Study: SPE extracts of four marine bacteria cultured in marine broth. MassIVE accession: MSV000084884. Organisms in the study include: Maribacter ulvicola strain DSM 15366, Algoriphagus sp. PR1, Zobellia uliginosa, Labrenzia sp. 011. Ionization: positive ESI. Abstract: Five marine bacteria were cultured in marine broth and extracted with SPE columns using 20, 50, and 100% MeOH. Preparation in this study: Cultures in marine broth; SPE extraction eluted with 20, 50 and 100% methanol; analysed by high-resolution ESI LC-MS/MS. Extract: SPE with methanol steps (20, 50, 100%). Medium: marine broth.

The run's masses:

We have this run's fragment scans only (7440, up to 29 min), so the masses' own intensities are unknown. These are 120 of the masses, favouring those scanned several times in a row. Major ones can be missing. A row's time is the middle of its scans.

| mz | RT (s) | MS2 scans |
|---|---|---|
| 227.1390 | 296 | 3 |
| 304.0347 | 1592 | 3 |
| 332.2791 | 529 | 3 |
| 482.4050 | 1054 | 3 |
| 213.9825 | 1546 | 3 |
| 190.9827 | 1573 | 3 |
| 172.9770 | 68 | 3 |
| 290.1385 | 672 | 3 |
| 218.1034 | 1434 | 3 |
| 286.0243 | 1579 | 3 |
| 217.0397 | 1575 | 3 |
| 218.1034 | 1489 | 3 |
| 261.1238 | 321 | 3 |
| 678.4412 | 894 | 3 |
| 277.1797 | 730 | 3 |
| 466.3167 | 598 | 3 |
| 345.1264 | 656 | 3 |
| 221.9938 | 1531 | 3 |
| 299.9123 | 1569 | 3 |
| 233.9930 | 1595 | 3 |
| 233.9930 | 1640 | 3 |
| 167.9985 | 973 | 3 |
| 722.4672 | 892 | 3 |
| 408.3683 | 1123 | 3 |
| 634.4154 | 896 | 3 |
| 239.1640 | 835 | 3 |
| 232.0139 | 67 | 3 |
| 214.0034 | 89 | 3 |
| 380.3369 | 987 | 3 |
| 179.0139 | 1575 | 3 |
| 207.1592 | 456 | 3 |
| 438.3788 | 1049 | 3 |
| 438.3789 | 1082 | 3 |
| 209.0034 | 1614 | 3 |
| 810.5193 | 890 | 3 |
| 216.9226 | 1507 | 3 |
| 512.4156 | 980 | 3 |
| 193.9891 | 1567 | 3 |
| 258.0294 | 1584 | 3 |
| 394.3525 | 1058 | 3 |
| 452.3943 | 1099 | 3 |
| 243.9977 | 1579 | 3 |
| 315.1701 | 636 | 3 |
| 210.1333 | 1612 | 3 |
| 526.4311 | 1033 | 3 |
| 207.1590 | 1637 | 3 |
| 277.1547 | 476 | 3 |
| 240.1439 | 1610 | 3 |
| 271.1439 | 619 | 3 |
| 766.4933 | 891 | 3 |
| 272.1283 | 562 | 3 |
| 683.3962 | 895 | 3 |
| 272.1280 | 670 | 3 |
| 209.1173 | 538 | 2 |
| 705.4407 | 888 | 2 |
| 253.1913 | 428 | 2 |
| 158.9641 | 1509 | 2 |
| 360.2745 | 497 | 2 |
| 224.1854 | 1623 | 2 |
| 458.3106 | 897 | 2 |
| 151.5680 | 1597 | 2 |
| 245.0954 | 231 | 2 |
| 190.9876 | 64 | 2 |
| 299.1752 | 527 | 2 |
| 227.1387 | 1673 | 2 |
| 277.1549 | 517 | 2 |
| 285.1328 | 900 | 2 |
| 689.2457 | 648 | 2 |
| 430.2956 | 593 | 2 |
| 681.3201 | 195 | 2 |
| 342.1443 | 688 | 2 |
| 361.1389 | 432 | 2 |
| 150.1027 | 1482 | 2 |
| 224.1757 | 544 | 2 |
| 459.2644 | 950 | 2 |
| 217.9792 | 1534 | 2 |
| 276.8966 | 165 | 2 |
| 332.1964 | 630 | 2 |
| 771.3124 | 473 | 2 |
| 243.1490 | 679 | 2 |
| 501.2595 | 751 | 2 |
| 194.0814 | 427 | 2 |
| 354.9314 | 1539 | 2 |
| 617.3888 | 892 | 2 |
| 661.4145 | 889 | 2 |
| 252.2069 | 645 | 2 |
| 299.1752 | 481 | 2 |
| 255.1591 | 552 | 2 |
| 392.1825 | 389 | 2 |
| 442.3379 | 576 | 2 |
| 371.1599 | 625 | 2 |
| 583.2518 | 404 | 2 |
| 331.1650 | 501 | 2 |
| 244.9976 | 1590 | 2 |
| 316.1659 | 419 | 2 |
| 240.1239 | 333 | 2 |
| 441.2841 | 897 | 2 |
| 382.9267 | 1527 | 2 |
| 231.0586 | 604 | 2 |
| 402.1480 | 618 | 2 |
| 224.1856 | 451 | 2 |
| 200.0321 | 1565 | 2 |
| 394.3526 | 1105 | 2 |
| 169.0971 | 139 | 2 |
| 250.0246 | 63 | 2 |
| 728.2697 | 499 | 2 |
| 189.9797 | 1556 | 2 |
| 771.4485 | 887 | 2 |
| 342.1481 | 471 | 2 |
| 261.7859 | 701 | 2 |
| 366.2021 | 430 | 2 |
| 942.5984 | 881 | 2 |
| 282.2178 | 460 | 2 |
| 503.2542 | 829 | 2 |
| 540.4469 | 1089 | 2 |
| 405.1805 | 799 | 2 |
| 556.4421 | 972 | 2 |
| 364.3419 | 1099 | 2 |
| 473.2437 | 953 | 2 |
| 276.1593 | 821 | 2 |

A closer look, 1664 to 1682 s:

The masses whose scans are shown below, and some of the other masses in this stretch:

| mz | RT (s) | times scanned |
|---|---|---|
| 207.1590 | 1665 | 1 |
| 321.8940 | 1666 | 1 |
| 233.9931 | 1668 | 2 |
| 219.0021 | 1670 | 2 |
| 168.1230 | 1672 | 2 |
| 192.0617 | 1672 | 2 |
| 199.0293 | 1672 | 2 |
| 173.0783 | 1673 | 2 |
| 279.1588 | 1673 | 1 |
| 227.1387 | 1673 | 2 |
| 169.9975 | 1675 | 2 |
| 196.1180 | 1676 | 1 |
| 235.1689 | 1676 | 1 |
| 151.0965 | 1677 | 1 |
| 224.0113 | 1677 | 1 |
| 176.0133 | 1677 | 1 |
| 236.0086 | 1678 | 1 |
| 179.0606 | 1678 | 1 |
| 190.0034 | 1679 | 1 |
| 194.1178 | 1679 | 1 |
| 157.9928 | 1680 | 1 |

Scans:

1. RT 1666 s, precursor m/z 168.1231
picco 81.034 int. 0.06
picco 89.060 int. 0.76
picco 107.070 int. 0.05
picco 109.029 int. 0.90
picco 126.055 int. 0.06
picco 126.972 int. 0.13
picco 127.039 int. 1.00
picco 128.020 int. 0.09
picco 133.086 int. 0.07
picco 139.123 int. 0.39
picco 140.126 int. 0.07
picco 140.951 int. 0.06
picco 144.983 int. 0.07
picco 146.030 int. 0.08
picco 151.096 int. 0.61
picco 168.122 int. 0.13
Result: Likely formula C6H14O4 ([M+NH4]+, ion C6H18NO4+). Some main peaks are unassigned, so the spectrum may be mixed.

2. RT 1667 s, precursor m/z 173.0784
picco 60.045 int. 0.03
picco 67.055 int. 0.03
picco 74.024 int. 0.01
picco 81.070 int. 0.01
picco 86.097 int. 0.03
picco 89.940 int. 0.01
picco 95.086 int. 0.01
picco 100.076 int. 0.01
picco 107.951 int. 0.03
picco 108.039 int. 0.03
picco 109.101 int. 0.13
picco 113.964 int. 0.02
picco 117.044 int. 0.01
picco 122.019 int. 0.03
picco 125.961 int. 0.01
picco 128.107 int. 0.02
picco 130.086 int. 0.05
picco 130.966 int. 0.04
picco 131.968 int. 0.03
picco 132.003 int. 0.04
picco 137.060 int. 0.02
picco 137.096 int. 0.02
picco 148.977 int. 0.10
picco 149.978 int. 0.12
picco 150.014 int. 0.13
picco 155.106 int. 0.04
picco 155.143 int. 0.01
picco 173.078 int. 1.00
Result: Fragments with one fitting formula: 100.076 C5H10NO+.

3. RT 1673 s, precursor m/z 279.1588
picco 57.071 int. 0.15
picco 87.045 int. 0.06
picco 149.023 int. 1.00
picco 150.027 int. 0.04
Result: [M+H]+ of C16H22O4; a weak lead is Diisobutyl phthalate, CC(C)COC(=O)c1ccccc1C(=O)OCC(C)C or something close to it. Likely class: Benzene and substituted derivatives.
Peak assignments: m/z 57.071 C4H9+ | m/z 87.045 C4H7O2+ | m/z 149.023 C8H5O3+

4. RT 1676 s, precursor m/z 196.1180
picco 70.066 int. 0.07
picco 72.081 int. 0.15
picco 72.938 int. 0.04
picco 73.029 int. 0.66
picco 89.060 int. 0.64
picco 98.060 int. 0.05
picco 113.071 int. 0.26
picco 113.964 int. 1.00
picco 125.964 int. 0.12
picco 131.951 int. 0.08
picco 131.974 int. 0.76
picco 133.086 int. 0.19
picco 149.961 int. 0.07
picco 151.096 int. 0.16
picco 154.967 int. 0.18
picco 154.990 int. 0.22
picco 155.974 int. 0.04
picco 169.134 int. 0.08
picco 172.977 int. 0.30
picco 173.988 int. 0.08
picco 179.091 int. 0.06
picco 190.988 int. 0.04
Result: Composition C7H18NO5+; not identified further. Some main peaks are unassigned, so the spectrum may be mixed.

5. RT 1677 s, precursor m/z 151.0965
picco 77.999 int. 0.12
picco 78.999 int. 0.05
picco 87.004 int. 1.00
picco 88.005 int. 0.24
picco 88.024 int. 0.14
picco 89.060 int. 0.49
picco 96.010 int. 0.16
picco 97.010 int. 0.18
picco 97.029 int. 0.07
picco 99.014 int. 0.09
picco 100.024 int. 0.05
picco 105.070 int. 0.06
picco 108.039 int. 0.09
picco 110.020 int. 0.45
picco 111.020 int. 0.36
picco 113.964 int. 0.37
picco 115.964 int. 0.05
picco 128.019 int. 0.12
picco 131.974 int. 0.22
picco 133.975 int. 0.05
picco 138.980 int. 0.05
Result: Best ion formula, uncertain: C6H15O4+. May be an in-source fragment. Some main peaks are unassigned, so the spectrum may be mixed.

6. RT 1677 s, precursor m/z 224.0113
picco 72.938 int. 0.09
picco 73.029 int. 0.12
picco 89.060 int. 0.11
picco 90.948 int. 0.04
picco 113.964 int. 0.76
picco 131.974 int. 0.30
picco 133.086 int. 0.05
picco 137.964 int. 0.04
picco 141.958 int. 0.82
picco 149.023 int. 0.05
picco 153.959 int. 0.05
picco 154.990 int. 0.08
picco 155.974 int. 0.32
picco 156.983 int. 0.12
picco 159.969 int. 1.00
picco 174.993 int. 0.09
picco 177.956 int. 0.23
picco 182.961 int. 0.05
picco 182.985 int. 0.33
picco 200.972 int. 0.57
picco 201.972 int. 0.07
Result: Likely inorganic or metal-containing ion.

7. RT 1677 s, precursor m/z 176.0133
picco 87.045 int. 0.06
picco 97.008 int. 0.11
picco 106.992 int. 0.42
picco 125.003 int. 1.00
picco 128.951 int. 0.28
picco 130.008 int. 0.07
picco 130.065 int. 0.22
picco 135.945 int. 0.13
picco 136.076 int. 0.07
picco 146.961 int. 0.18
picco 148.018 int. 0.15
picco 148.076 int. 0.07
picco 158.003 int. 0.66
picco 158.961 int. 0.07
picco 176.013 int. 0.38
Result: Mass differences fit H2O to 158.003, CO to 148.018. Fragments with one fitting formula: 87.045 C4H7O2+.

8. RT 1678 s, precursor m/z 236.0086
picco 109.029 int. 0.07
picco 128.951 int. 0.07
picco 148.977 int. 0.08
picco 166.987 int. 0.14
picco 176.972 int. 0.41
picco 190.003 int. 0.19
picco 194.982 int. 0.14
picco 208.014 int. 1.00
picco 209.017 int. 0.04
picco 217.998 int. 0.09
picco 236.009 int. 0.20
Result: Likely inorganic or metal-containing ion.

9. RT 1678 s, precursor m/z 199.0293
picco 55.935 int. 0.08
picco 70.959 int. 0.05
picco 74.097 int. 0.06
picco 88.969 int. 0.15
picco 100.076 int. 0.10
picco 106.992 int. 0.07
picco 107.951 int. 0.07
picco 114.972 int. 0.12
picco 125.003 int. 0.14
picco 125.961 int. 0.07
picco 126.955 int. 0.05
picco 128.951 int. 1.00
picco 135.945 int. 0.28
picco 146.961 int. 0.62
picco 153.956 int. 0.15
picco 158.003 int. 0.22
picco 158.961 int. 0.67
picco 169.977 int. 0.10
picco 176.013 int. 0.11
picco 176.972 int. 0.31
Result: Likely inorganic or metal-containing ion.

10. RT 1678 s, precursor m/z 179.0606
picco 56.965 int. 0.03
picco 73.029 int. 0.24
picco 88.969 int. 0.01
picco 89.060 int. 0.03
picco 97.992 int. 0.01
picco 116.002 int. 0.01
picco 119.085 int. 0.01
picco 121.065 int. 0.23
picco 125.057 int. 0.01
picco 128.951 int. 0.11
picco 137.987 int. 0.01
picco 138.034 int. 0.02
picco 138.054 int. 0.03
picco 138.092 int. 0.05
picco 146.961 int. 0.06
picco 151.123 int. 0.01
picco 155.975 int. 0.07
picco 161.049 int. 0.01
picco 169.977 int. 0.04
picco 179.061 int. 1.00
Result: Fragments with one fitting formula: 73.029 C3H5O2+.

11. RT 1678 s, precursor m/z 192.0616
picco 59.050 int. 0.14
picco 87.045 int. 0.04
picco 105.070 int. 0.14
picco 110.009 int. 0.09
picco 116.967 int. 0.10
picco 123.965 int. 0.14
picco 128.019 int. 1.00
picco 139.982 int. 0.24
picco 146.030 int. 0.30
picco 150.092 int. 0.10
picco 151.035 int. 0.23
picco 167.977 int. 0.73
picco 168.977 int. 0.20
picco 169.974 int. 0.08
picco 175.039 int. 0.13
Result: Unassigned.

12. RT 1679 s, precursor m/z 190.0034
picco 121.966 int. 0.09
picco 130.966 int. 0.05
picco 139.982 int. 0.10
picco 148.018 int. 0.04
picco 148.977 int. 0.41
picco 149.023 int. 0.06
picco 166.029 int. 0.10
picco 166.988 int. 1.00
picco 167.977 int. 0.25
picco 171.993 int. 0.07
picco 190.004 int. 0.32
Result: Likely inorganic or metal-containing ion.

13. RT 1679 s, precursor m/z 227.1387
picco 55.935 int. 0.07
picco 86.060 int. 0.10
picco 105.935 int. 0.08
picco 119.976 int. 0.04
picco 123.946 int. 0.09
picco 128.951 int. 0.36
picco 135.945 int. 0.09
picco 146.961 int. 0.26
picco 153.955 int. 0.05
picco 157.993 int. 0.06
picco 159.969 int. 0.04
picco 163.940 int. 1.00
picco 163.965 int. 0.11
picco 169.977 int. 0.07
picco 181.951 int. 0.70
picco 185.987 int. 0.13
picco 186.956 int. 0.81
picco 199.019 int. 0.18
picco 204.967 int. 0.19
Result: Best ion formula, uncertain: C11H19N2O3+. The call may need more than this one scan. Some main peaks are unassigned, so the spectrum may be mixed.

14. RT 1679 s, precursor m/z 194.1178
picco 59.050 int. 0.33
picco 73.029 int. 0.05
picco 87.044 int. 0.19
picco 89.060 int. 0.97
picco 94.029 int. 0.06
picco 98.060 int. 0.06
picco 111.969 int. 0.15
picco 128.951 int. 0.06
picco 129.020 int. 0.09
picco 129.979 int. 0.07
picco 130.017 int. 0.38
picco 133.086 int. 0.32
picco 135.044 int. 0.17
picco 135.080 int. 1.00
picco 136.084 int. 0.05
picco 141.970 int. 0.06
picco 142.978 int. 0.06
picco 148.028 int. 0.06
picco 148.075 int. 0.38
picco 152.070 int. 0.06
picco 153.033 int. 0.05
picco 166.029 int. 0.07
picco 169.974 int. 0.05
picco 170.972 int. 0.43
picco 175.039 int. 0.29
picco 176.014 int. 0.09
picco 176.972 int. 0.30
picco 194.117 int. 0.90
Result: Best ion formula, uncertain: C11H16NO2+.
Peak assignments: m/z 59.050 C3H7O+ | m/z 73.029 C3H5O2+ | m/z 87.044 C4H7O2+ | m/z 94.029 C5H4NO+ | m/z 98.060 C5H8NO+ loss of C6H8O | m/z 135.044 C8H7O2+ loss of C3H9N | m/z 135.080 C9H11O+ loss of C2H5NO | m/z 148.075 C9H10NO+ loss of C2H6O | m/z 152.070 C8H10NO2+ loss of C3H6 | m/z 194.117 C11H16NO2+ (precursor)

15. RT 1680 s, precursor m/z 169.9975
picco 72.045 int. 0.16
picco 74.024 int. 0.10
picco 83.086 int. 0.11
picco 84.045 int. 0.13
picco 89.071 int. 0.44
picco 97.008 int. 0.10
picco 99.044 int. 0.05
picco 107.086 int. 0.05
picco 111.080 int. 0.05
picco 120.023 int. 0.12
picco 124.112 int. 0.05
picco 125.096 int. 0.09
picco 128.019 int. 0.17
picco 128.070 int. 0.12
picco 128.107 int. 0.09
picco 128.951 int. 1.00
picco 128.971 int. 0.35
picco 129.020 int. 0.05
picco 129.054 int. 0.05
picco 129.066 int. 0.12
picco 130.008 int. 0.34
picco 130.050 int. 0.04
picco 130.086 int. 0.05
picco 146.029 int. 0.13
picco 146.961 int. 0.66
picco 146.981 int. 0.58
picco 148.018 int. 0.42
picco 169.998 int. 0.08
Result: Unassigned.

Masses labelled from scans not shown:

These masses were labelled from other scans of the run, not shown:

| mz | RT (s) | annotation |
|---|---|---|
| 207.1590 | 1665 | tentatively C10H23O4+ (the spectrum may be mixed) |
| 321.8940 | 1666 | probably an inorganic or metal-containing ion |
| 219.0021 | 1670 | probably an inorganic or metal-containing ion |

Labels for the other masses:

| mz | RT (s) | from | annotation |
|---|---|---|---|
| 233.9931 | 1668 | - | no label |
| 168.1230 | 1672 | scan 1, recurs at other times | probably C6H14O4 [M+NH4]+ (the spectrum may be mixed) (perhaps background, or a peak's tail) |
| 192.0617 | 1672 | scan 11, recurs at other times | no label (perhaps background, or a peak's tail) |
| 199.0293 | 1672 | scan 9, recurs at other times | probably an inorganic or metal-containing ion (perhaps background, or a peak's tail) |
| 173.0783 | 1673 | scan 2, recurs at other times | no label (perhaps background, or a peak's tail) |
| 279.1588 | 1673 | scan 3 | tentatively Diisobutyl phthalate or an isomer, C16H22O4 [M+H]+, usually a lab contaminant |
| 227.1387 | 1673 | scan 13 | tentatively C11H19N2O3+ (the spectrum may be mixed) |
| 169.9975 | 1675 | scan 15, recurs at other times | no label (perhaps background, or a peak's tail) |
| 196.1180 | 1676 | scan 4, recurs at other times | probably C7H18NO5+ (the spectrum may be mixed) (perhaps background, or a peak's tail) |
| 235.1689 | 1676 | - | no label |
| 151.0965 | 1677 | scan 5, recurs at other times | tentatively C6H15O4+ (the spectrum may be mixed) (perhaps background, or a peak's tail) |
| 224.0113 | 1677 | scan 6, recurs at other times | probably an inorganic or metal-containing ion (perhaps background, or a peak's tail) |
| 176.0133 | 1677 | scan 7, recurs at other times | no label (perhaps background, or a peak's tail) |
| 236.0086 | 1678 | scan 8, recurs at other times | probably an inorganic or metal-containing ion (perhaps background, or a peak's tail) |
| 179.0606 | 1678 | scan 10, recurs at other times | no label (perhaps background, or a peak's tail) |
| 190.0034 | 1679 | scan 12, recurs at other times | probably an inorganic or metal-containing ion (perhaps background, or a peak's tail) |
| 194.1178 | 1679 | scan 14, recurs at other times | tentatively C11H16NO2+ (perhaps background, or a peak's tail) |
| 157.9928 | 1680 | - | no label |